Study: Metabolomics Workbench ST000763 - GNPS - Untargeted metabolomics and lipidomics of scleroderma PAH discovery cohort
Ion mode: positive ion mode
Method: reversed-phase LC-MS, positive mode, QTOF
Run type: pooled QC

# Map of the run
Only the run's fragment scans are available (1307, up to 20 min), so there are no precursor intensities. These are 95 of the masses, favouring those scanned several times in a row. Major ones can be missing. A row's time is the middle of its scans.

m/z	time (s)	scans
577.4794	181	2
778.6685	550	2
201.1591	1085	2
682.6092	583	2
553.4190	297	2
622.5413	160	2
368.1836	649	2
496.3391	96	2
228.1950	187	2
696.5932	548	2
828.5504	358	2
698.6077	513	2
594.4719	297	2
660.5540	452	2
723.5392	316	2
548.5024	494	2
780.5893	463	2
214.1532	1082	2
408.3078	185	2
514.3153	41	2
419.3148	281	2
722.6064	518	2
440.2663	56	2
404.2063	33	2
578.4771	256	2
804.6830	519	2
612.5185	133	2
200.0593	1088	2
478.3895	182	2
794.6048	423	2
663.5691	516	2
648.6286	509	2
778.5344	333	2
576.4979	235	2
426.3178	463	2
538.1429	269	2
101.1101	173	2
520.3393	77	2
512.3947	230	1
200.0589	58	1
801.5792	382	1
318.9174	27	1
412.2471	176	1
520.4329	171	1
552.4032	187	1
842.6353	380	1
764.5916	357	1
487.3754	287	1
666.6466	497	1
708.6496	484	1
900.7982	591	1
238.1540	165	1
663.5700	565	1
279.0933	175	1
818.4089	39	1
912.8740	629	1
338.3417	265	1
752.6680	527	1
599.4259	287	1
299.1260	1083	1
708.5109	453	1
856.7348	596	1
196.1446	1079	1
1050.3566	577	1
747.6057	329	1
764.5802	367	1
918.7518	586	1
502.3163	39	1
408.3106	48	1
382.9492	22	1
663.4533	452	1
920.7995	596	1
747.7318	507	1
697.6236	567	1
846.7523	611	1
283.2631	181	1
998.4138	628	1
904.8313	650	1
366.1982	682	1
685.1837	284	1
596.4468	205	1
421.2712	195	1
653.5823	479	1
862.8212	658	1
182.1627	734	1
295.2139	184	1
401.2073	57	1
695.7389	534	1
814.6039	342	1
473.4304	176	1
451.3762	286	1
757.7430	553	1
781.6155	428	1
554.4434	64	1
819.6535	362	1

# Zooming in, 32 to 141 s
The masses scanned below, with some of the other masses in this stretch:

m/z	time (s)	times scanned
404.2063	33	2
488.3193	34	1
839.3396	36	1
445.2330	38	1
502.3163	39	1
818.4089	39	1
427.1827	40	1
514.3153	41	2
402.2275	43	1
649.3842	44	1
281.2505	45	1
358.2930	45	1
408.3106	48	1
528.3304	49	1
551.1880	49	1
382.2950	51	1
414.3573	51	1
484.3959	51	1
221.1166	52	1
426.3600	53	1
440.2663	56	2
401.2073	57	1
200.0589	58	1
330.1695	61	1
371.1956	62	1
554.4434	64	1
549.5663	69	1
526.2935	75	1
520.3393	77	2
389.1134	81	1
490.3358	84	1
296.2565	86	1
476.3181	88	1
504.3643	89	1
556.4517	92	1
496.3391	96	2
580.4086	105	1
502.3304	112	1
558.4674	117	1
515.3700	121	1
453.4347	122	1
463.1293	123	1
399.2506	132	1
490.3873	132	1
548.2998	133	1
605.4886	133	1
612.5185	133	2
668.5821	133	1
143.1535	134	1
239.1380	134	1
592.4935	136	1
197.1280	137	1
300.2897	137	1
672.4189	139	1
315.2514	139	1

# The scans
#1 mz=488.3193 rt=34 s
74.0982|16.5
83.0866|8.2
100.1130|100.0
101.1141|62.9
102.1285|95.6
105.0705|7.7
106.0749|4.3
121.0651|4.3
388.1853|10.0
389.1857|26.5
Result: By mass alone: 105.0705 C8H9+, 102.1285 C6H16N+, 100.1130 C6H14N+, 83.0866 C6H11+.

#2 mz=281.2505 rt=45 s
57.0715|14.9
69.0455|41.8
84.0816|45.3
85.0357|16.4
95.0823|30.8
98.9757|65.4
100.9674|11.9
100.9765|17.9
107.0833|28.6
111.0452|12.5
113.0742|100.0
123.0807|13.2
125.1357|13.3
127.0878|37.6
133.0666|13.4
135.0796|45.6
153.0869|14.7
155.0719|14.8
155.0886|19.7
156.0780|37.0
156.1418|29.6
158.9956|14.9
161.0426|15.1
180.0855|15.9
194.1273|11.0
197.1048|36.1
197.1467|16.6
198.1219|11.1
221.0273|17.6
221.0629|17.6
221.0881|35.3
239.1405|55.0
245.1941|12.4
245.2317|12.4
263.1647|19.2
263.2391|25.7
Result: By mass alone: 111.0452 C6H7O2+, 69.0455 C3H5N2+.

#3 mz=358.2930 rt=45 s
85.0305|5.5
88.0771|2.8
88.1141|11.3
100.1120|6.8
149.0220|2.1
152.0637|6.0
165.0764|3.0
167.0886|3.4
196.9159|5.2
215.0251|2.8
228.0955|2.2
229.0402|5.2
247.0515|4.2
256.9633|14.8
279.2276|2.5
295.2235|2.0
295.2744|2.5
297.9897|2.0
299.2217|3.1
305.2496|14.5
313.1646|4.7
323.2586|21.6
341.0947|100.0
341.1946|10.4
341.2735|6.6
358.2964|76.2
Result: Best ion formula, uncertain: C20H40NO4+. This scan alone may not settle the call.

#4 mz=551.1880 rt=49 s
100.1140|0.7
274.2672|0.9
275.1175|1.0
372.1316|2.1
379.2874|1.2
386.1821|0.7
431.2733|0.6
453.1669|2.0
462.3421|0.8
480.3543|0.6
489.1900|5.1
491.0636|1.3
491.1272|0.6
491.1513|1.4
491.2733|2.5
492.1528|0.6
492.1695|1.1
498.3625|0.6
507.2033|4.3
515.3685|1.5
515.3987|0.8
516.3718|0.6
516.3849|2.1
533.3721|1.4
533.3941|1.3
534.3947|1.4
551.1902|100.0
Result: Best ion formula, uncertain: C28H32NaO10+.

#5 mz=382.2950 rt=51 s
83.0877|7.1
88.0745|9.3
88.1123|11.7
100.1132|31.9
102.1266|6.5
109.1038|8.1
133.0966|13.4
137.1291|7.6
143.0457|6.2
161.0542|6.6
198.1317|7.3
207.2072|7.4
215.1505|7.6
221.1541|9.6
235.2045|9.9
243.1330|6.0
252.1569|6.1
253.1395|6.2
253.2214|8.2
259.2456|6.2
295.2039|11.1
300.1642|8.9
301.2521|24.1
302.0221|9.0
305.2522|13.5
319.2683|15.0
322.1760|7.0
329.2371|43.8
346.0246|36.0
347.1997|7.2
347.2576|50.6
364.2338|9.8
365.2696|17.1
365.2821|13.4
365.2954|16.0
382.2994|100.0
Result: Ion formula C22H40NO4+; adduct and structure open.

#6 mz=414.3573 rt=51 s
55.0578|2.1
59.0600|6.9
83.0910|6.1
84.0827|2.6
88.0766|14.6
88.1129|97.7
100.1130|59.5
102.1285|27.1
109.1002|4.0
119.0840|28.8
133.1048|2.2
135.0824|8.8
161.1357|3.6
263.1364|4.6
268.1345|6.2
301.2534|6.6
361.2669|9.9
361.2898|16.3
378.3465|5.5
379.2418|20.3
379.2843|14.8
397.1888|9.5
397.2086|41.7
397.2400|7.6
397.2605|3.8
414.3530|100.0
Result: By mass alone: 102.1285 C6H16N+, 100.1130 C6H14N+, 88.1129 C5H14N+, 88.0766 C4H10NO+, 59.0600 C2H7N2+.

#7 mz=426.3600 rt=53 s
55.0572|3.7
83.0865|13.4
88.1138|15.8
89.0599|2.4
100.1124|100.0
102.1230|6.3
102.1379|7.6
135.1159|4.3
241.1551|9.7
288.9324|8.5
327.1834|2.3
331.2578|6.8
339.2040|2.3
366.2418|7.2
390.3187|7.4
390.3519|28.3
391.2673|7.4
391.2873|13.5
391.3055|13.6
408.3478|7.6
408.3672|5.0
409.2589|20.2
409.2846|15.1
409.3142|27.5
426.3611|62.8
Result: By mass alone: 100.1124 C6H14N+, 83.0865 C6H11+.

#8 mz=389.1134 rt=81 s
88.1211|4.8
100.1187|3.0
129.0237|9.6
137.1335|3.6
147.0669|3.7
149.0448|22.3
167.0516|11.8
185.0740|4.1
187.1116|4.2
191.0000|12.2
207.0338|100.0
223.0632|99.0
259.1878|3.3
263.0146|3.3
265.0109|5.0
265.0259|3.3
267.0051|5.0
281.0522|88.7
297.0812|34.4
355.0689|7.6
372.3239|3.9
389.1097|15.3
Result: Reads as siloxane background ion. (p = 0.95)

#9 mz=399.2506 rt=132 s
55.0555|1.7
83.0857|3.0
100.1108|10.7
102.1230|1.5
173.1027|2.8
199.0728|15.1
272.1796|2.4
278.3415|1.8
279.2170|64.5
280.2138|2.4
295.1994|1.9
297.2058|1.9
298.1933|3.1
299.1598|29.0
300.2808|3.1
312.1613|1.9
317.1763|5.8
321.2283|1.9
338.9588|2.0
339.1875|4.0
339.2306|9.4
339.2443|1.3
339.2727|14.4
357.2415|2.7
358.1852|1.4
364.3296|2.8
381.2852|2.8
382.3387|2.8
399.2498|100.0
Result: Best ion formula, uncertain: C18H40O7P+.

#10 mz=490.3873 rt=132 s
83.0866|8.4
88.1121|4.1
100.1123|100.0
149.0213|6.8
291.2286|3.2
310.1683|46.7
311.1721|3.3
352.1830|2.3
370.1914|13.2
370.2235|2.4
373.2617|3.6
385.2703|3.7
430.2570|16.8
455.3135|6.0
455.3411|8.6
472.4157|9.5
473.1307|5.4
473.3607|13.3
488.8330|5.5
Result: Best ion formula, uncertain: C30H52NO4+. This scan alone may not settle the call. (p = 0.83).
Peak formulas, by exact mass:
- m/z 83.0866 C6H11+
- m/z 88.1121 C5H14N+
- m/z 100.1123 C6H14N+
- m/z 473.3607 C30H49O4+

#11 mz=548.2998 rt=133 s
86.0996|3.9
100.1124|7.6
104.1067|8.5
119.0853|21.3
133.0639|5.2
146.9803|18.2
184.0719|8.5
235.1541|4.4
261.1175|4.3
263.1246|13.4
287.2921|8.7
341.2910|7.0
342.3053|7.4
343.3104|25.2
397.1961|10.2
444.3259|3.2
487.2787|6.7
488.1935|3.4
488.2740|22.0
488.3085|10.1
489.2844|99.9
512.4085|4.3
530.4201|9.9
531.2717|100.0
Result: Best ion formula, uncertain: C33H42NO6+. This scan alone may not settle the call.

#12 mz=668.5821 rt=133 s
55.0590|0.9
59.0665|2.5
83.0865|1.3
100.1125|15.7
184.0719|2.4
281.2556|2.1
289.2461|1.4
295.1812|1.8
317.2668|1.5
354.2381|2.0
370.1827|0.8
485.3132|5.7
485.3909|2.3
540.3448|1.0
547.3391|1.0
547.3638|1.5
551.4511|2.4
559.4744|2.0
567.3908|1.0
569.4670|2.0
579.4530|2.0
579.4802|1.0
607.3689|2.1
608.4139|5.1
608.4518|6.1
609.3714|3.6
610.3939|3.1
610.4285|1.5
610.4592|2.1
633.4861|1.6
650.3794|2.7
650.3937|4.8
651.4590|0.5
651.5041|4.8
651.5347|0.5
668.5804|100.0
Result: By mass alone: 100.1125 C6H14N+, 83.0865 C6H11+.

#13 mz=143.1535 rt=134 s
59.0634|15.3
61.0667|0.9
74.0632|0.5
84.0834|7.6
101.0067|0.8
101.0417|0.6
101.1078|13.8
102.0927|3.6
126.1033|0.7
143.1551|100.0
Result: Best ion formula, uncertain: C8H19N2+. This scan alone may not settle the call.

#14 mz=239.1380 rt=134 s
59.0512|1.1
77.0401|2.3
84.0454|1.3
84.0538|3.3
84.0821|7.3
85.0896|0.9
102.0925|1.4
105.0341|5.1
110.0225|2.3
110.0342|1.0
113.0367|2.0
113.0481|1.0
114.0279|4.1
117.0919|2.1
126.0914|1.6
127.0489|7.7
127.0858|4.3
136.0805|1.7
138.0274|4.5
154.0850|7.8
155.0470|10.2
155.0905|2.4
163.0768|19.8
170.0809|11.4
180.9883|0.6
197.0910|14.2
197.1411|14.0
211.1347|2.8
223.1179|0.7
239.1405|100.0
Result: Mass differences fit C3H6 to 197.0910. By mass alone: 117.0919 C6H13O2+, 102.0925 C5H12NO+, 84.0454 C4H6NO+.

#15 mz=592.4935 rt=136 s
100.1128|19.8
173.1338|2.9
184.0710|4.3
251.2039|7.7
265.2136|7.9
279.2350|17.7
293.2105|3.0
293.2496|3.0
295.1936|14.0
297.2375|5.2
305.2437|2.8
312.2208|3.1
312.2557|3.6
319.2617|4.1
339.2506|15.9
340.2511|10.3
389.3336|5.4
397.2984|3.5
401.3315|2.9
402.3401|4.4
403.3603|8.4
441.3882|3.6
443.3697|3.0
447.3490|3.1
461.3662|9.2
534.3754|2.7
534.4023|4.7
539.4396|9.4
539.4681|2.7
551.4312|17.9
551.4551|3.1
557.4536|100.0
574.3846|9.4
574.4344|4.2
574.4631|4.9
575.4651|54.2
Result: Best ion formula, uncertain: C36H66NO5+. This scan alone may not settle the call.

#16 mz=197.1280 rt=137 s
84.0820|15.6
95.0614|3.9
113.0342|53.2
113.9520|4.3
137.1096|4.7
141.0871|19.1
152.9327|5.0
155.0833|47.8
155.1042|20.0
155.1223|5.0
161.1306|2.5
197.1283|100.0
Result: Best ion formula, uncertain: C10H17N2O2+. This scan alone may not settle the call.

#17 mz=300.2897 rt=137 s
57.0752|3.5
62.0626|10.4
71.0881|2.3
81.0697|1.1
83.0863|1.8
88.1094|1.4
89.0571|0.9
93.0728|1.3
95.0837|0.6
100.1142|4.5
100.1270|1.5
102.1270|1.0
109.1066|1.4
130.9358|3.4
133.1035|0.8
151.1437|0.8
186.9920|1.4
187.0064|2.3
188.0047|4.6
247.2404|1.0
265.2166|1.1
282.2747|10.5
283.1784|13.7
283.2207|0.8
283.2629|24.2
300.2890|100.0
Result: Ion formula C18H38NO2+; adduct and structure open.

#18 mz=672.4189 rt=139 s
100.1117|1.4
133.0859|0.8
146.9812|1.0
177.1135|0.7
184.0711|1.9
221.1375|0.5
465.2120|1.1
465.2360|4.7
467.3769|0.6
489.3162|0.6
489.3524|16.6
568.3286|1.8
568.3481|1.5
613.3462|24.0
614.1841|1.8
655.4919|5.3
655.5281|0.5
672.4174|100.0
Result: Best ion formula, uncertain: C33H64NNaO9P+. (p = 0.65).
Peak formulas, by exact mass:
- m/z 100.1117 C6H14N+
- m/z 146.9812 C2H5NaO4P+
- m/z 489.3524 C30H50O3P+
- m/z 613.3462 C30H55NaO9P+
- m/z 672.4174 C33H64NNaO9P+ (precursor)

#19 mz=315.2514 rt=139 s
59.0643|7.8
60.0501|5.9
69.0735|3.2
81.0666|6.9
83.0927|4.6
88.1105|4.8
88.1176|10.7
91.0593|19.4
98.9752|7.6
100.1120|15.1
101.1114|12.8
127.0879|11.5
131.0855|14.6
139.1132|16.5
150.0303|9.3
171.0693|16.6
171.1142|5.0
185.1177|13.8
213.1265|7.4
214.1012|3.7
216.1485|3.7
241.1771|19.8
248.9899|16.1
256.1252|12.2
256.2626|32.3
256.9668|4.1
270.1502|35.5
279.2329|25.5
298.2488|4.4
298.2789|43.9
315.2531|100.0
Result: Best ion formula, uncertain: C18H35O4+. This scan alone may not settle the call.

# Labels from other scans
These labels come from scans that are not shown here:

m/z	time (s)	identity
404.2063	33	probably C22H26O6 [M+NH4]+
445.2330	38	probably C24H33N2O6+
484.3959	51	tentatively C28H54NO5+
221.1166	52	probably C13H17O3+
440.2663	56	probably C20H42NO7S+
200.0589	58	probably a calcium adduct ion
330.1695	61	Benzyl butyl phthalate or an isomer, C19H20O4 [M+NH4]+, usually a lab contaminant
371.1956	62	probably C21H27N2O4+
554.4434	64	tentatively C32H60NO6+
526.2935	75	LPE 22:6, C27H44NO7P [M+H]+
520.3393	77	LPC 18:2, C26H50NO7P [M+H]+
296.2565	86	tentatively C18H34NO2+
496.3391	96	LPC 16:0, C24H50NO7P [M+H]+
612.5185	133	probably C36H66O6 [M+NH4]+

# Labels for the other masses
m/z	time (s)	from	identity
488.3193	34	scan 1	unknown
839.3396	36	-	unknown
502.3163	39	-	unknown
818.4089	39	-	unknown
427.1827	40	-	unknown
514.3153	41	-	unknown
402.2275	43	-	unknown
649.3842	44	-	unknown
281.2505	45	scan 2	unknown
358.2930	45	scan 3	tentatively C20H40NO4+
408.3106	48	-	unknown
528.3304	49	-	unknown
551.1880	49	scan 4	tentatively C28H32NaO10+
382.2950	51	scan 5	probably C22H40NO4+
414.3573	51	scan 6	unknown
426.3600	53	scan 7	unknown
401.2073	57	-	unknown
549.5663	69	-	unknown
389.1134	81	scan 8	probably a siloxane background ion
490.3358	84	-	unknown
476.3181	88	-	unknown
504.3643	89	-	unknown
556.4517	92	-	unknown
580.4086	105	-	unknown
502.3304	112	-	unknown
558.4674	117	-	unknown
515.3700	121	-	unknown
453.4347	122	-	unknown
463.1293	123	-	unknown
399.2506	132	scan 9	tentatively C18H40O7P+
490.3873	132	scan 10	tentatively C30H52NO4+
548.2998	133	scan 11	tentatively C33H42NO6+
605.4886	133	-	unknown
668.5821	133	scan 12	unknown
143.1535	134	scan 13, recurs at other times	tentatively C8H19N2+ (perhaps background, or a peak's tail)
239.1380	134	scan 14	unknown
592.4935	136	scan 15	tentatively C36H66NO5+
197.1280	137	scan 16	tentatively C10H17N2O2+
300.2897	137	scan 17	probably C18H38NO2+
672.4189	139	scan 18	tentatively C33H64NNaO9P+
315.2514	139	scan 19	tentatively C18H35O4+